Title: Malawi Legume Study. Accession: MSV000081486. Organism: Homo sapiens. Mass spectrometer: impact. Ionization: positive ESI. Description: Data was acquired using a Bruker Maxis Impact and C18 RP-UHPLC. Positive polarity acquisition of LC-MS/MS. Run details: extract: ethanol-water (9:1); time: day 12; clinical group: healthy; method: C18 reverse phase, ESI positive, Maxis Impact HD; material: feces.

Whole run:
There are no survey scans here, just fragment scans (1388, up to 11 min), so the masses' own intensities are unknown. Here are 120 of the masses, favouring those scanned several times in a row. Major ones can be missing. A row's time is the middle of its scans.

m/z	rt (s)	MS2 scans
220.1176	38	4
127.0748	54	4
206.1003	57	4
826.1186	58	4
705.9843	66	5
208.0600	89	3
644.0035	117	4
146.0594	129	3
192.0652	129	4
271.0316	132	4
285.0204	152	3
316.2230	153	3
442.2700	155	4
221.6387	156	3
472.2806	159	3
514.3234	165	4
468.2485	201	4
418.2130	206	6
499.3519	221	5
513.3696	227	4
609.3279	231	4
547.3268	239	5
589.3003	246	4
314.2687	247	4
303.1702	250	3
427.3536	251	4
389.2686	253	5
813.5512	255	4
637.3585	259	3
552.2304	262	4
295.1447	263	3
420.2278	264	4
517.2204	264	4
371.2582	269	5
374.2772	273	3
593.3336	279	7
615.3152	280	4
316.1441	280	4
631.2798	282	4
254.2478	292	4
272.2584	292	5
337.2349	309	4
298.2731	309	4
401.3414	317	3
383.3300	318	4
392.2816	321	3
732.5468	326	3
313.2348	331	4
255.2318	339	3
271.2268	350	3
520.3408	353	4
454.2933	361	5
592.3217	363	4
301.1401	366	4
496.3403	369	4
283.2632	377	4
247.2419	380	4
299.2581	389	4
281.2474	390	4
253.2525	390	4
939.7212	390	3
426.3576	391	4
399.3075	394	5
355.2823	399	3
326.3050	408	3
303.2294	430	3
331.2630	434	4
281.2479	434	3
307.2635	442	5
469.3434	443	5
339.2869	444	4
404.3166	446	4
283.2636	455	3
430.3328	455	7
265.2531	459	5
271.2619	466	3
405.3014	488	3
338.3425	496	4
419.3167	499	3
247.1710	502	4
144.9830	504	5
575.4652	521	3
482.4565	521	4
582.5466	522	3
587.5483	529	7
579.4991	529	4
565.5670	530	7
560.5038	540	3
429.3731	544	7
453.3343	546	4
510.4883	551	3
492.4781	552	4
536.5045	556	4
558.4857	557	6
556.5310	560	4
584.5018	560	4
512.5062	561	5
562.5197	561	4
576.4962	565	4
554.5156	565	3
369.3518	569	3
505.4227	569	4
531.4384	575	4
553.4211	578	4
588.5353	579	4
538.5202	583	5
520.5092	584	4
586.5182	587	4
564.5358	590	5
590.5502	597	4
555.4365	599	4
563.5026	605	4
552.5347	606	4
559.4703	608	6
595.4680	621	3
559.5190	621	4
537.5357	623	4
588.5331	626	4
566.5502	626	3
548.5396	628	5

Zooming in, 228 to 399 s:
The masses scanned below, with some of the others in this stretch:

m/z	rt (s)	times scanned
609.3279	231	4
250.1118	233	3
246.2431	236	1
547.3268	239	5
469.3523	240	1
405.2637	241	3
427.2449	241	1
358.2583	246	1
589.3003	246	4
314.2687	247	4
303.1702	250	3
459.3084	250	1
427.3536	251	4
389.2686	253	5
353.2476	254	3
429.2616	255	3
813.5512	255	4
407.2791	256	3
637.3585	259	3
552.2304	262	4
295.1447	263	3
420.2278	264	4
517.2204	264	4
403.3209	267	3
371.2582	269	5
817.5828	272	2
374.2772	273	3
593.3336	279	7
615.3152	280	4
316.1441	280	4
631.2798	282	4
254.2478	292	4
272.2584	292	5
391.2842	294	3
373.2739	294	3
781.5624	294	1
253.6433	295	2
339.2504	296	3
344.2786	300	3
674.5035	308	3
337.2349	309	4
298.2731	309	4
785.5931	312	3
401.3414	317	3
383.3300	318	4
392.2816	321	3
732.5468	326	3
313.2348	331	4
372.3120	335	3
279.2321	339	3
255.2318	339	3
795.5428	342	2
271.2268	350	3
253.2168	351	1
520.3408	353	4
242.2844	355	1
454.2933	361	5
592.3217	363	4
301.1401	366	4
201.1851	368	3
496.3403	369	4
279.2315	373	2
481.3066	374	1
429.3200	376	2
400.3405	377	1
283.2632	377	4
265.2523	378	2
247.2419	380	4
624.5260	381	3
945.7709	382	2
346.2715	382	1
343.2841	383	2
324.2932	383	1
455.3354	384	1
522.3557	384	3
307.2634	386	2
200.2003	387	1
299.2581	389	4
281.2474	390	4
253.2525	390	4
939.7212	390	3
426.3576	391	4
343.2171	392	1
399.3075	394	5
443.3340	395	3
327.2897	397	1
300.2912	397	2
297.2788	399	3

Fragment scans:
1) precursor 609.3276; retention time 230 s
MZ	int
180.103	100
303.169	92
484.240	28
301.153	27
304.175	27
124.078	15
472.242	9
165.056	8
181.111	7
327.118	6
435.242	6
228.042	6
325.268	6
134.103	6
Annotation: Tentative composition C33H45N4O7+.

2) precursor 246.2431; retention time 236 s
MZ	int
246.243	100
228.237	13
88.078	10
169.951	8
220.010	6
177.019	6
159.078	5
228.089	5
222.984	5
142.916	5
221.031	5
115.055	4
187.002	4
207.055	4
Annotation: Tentative composition C14H32NO2+. A better scan would help confirm this.

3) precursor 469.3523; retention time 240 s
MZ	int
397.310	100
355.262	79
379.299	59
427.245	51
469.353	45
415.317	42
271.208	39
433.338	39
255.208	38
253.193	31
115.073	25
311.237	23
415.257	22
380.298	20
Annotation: Tentative composition C27H49O6+.

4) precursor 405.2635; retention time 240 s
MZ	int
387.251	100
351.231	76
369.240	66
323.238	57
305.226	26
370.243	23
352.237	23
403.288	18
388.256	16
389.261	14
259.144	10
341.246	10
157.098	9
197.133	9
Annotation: Ion formula C24H37O5+; adduct and structure open. A better scan would help confirm this.
Annotated peaks:
  387.251 = C24H35O4+
  369.240 = C24H33O3+
  351.231 = C24H31O2+
  341.246 = C23H33O2+
  305.226 = C23H29+
  197.133 = C15H17+

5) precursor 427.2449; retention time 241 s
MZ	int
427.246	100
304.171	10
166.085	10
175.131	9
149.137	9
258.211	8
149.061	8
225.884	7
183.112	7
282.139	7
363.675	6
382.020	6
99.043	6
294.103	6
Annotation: Ion formula C24H36NaO5+; adduct and structure open. This ion alone may not settle the call.

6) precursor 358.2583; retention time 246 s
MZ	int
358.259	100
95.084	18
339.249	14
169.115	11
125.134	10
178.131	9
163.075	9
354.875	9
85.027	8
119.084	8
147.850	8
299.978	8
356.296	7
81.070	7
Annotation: Lipid: CAR 12:1;O (C19H35NO5, [M+H]+).
Annotated peaks:
  358.259 = precursor
  163.075 = C10H11O2+
  119.084 = C9H11+
  95.084 = C7H11+
  81.070 = C6H9+

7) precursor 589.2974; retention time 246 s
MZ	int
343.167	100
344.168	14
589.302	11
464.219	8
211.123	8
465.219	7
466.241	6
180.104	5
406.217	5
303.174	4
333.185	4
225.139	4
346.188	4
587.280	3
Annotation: Tentative composition C30H46NaO10+. This ion alone may not settle the call. Some main peaks are unassigned, so the spectrum may be mixed.

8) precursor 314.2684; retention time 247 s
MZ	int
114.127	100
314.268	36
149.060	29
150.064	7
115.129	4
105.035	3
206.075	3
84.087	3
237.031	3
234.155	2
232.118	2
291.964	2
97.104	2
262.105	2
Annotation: Likely formula C18H35NO3 ([M+H]+, ion C18H36NO3+). A better scan would help confirm this.
Annotated peaks:
  314.268 = precursor
  114.127 = C7H16N+

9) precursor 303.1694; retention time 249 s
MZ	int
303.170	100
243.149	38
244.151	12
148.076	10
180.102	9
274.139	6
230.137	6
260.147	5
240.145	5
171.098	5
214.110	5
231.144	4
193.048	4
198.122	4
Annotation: Ion formula C17H23N2O3+; adduct and structure open. A better scan would help confirm this.

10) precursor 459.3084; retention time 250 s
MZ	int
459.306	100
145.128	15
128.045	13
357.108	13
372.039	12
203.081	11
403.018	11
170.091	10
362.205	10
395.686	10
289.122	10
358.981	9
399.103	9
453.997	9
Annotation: Tentative composition C26H44NaO5+. This ion alone may not settle the call.

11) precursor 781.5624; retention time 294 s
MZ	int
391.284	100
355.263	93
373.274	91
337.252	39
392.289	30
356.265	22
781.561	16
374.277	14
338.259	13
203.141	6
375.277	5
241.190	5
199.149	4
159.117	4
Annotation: Ion formula C48H77O8+; adduct and structure open. Likely class: Steroids and steroid derivatives.
Annotated peaks:
  781.561 = precursor
  391.284 = C24H39O4+
  355.263 = C24H35O2+
  338.259 = C24H34O+•
  337.252 = C24H33O+
  159.117 = C12H15+

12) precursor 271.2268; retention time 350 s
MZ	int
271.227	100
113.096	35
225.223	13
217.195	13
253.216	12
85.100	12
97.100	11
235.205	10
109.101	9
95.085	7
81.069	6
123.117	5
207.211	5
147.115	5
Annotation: Likely formula C16H30O3 ([M+H]+, ion C16H31O3+).
Annotated peaks:
  271.227 = precursor
  253.216 = C16H29O2+
  235.205 = C16H27O+
  217.195 = C16H25+
  207.211 = C15H27+
  123.117 = C9H15+
  113.096 = C7H13O+
  109.101 = C8H13+
  97.100 = C7H13+
  95.085 = C7H11+
  85.100 = C6H13+
  81.069 = C6H9+
Structure candidates for C16H30O3 [M+H]+, most likely first:
  10-keto palmitic acid, CCCCCCC(=O)CCCCCCCCC(=O)O (27%)
  none of these (73%)

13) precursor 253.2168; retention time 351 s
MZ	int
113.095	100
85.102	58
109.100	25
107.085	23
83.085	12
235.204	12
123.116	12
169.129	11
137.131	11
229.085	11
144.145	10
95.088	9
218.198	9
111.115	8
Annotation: Appears at about the same time as scan 12, and together they fit one molecule, C16H30O3, as [M+H]+ there and [M+H-H2O]+ here. The ion is then C16H29O2+.
Annotated peaks:
  137.131 = C10H17+
  123.116 = C9H15+
  113.095 = C7H13O+
  109.100 = C8H13+
  107.085 = C8H11+
  85.102 = C6H13+
  83.085 = C6H11+

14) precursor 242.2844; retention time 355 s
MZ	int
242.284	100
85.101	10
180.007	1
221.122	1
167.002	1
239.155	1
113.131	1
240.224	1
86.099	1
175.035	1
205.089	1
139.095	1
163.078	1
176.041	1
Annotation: Ion formula C16H36N+; adduct and structure open. Likely class: Organonitrogen compounds.
Annotated peaks:
  242.284 = precursor
  85.101 = C6H13+

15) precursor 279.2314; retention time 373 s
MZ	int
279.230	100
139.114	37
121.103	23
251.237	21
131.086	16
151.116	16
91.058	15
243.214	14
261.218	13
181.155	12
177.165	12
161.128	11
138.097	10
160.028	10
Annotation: Tentative composition C18H31O2+.

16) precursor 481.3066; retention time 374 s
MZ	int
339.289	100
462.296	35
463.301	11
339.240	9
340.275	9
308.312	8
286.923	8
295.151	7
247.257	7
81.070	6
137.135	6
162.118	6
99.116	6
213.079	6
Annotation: Small ions: 81.070 C6H9+.

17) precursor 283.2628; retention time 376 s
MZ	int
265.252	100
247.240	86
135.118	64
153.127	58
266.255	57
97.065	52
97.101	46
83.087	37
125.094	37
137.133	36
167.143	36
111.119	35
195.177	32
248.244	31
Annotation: Ion formula C18H35O2+; adduct and structure open. A better scan would help confirm this.

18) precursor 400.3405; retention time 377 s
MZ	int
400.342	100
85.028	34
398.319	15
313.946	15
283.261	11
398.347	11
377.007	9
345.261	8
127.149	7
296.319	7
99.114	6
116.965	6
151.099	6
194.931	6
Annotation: Ion formula C23H46NO4+; adduct and structure open. A better scan would help confirm this.

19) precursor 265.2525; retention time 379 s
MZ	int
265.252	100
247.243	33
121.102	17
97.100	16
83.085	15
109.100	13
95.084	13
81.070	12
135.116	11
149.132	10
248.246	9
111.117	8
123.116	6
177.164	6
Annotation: Likely formula C18H34O2 ([M+H-H2O]+, ion C18H33O+). A better scan would help confirm this.
Annotated peaks:
  265.252 = precursor
  177.164 = C13H21+
  149.132 = C11H17+
  135.116 = C10H15+
  123.116 = C9H15+
  121.102 = C9H13+
  111.117 = C8H15+
  109.100 = C8H13+
  95.084 = C7H11+
  83.085 = C6H11+
  81.070 = C6H9+

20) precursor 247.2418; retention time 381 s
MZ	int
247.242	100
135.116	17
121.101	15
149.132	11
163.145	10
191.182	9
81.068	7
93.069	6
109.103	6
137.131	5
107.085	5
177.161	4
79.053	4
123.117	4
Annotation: Comes out with scan 19, and the two masses fit one molecule, C18H34O2, as [M+H-H2O]+ there and [M+H-2H2O]+ here. The ion is then C18H31+.
Annotated peaks:
  247.242 = precursor
  149.132 = C11H17+
  137.131 = C10H17+
  135.116 = C10H15+
  123.117 = C9H15+
  121.101 = C9H13+
  107.085 = C8H11+
  93.069 = C7H9+
  79.053 = C6H7+

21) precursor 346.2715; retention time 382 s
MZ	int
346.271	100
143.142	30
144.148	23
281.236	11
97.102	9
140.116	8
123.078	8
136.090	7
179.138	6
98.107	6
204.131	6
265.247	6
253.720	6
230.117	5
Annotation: Ion formula C20H37NNaO2+; adduct and structure open. This ion alone may not settle the call.

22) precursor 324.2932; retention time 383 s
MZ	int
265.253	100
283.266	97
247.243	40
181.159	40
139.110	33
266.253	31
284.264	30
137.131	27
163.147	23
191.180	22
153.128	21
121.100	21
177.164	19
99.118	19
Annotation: Unknown.

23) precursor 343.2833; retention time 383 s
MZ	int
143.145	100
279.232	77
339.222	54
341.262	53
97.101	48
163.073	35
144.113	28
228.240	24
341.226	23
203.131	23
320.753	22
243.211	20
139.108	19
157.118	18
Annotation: Tentative composition C20H39O4+. A better scan would help confirm this. Some main peaks are unassigned, so the spectrum may be mixed.

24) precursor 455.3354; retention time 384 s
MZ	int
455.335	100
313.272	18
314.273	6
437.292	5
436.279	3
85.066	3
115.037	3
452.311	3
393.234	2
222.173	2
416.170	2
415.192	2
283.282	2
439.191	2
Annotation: Tentative composition C24H48NaO6+. A better scan would help confirm this.

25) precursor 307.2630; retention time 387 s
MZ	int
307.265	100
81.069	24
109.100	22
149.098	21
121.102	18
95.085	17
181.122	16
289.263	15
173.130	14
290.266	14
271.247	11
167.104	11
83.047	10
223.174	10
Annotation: Small ions: 109.100 C8H13+, 95.085 C7H11+.

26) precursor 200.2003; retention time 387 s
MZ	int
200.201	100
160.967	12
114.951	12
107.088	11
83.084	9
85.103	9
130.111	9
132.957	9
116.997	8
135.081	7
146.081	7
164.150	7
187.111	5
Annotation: Ion formula C12H26NO+; adduct and structure open. A better scan would help confirm this.

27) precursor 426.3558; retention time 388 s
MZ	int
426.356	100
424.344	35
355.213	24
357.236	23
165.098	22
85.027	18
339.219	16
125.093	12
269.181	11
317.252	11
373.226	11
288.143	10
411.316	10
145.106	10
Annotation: Tentative composition C25H48NO4+. A better scan would help confirm this. Some main peaks are unassigned, so the spectrum may be mixed.

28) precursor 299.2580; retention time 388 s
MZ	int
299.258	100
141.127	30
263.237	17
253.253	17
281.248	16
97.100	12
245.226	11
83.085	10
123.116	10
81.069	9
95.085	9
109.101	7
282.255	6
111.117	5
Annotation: Likely formula C18H34O3 ([M+H]+, ion C18H35O3+). Likely class: Fatty Acyls.
Annotated peaks:
  299.258 = precursor
  253.253 = C17H33O+
  245.226 = C18H29+
  141.127 = C9H17O+
  123.116 = C9H15+
  111.117 = C8H15+
  109.101 = C8H13+
  97.100 = C7H13+
  95.085 = C7H11+
  83.085 = C6H11+
  81.069 = C6H9+
Structure candidates for C18H34O3 [M+H]+, most likely first:
  10-Oxooctadecanoic acid, CCCCCCCCC(=O)CCCCCCCCC(=O)O (26%)
  FA 18:1+1O, CCCCCCCCC1OC1CCCCCCCC(=O)O (5%)
  none of these (69%)

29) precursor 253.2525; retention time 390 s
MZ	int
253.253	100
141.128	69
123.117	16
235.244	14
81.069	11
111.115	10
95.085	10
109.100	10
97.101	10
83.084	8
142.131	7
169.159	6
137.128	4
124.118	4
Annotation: Likely formula C17H32O ([M+H]+, ion C17H33O+).
Annotated peaks:
  253.253 = precursor
  169.159 = C11H21O+
  141.128 = C9H17O+
  123.117 = C9H15+
  109.100 = C8H13+
  97.101 = C7H13+
  95.085 = C7H11+
  83.084 = C6H11+
  81.069 = C6H9+

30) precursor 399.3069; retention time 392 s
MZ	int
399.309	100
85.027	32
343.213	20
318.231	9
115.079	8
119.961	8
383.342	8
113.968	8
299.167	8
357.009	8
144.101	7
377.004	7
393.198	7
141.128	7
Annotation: No confident match or formula.

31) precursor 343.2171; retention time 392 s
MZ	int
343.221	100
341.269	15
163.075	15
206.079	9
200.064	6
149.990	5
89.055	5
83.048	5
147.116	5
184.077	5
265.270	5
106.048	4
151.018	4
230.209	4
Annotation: Small ions: 147.116 C11H15+.

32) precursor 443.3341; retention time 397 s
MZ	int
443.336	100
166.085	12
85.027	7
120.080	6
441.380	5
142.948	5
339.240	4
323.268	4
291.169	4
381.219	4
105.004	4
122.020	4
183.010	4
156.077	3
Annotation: Small ions: 120.080 C8H10N+. Often a marker: 120.080 (phenylalanine immonium); isomers are possible.

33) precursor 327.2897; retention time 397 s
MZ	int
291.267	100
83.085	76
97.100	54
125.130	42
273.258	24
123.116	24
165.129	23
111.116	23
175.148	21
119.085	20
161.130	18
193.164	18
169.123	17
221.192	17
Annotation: Ion formula C20H39O3+; adduct and structure open.
Annotated peaks:
  291.267 = C20H35O+
  273.258 = C20H33+
  175.148 = C13H19+
  123.116 = C9H15+
  119.085 = C9H11+
  111.116 = C8H15+
  97.100 = C7H13+
  83.085 = C6H11+

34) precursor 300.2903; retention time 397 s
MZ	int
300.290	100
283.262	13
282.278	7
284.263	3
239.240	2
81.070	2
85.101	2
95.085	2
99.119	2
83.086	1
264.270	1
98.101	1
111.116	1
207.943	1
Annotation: [M+H]+ of C18H37NO2; probably Palmitoylethanolamide, CCCCCCCCCCCCCCCC(=O)NCCO or a near isomer.
Annotated peaks:
  300.290 = precursor
  283.262 = C18H35O2+
  282.278 = C18H36NO+
  111.116 = C8H15+
  95.085 = C7H11+
  85.101 = C6H13+
  83.086 = C6H11+
  81.070 = C6H9+
Structure candidates for C18H37NO2 [M+H]+, most likely first:
  Palmitoylethanolamide, CCCCCCCCCCCCCCCC(=O)NCCO (26%)
  none of these (74%)

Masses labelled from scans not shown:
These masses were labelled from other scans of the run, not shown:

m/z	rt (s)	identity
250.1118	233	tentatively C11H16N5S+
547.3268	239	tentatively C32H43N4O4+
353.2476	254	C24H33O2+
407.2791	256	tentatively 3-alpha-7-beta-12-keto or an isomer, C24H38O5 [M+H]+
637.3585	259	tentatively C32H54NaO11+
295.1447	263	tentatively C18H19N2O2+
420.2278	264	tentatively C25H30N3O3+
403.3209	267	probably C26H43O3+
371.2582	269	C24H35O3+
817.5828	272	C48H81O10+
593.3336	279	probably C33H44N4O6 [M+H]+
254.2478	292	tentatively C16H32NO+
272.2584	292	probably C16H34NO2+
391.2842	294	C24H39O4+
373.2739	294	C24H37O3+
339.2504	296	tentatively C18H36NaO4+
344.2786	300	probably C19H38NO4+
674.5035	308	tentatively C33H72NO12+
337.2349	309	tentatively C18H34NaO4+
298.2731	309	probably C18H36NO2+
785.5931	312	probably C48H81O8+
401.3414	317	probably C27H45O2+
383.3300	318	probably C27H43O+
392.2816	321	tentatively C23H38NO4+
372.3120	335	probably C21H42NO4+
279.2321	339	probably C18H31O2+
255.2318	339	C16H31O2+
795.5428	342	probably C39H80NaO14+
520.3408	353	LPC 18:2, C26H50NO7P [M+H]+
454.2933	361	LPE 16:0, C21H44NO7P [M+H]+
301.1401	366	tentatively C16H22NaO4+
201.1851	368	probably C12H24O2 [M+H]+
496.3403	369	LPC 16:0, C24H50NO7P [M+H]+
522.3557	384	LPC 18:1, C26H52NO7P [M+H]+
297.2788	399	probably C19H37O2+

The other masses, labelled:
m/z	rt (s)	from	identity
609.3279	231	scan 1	tentatively C33H45N4O7+
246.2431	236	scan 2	tentatively C14H32NO2+
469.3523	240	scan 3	tentatively C27H49O6+
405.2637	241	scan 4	probably C24H37O5+
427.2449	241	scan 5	probably C24H36NaO5+
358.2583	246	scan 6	CAR 12:1;O, C19H35NO5 [M+H]+
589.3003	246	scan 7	tentatively C30H46NaO10+ (the spectrum may be mixed)
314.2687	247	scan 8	probably C18H35NO3 [M+H]+
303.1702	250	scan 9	probably C17H23N2O3+
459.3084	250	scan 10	tentatively C26H44NaO5+
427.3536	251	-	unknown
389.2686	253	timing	probably [M+H-H2O]+ of the molecule that gives 407.2791 (tentatively 3-alpha-7-beta-12-keto or an isomer)
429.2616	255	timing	probably [M+Na]+ of the molecule that gives 407.2791 (tentatively 3-alpha-7-beta-12-keto or an isomer)
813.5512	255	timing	probably [2M+H]+ of the molecule that gives 407.2791 (tentatively 3-alpha-7-beta-12-keto or an isomer)
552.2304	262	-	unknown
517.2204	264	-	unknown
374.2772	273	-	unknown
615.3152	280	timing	probably [M+Na]+ of the molecule that gives 593.3336 (C33H44N4O6)
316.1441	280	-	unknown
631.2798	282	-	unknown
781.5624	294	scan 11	C48H77O8+
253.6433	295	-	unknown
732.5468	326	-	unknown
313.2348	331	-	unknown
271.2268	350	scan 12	probably C16H30O3 [M+H]+
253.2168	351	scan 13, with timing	probably [M+H-H2O]+ of the molecule that gives 271.2268 (C16H30O3)
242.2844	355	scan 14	C16H36N+
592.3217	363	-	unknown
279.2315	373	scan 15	tentatively C18H31O2+
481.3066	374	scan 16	unknown
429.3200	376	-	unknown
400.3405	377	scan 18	probably C23H46NO4+
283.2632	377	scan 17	probably C18H35O2+
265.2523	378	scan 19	probably C18H34O2 [M+H-H2O]+
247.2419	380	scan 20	probably C18H31+
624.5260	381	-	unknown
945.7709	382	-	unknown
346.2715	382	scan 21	probably C20H37NNaO2+
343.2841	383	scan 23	tentatively C20H39O4+ (the spectrum may be mixed)
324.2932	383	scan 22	unknown
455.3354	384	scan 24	tentatively C24H48NaO6+
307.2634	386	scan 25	unknown
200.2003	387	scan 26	probably C12H26NO+
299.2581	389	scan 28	probably C18H34O3 [M+H]+
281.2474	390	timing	probably [M+H-H2O]+ of the molecule that gives 299.2581 (C18H34O3)
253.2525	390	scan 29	probably C17H32O [M+H]+
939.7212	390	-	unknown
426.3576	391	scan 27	tentatively C25H48NO4+ (the spectrum may be mixed)
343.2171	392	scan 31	unknown
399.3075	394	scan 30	unknown
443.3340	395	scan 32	unknown
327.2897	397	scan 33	C20H39O3+
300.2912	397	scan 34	likely Palmitoylethanolamide or an isomer, C18H37NO2 [M+H]+

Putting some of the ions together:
- At 256 s, 4 masses probably come from one molecule, tentatively 3-alpha-7-beta-12-keto or an isomer (C24H38O5): 407.2791 [M+H]+, 429.2616 [M+Na]+, 389.2686 [M+H-H2O]+ and 813.5512 [2M+H]+.
- At 279 s, 2 masses probably come from one molecule, C33H44N4O6: 593.3336 [M+H]+ and 615.3152 [M+Na]+.
- At 350 s, 2 masses probably come from one molecule, C16H30O3: 271.2268 [M+H]+ and 253.2168 [M+H-H2O]+.
- At 389 s, 2 masses probably come from one molecule, C18H34O3: 299.2581 [M+H]+ and 281.2474 [M+H-H2O]+.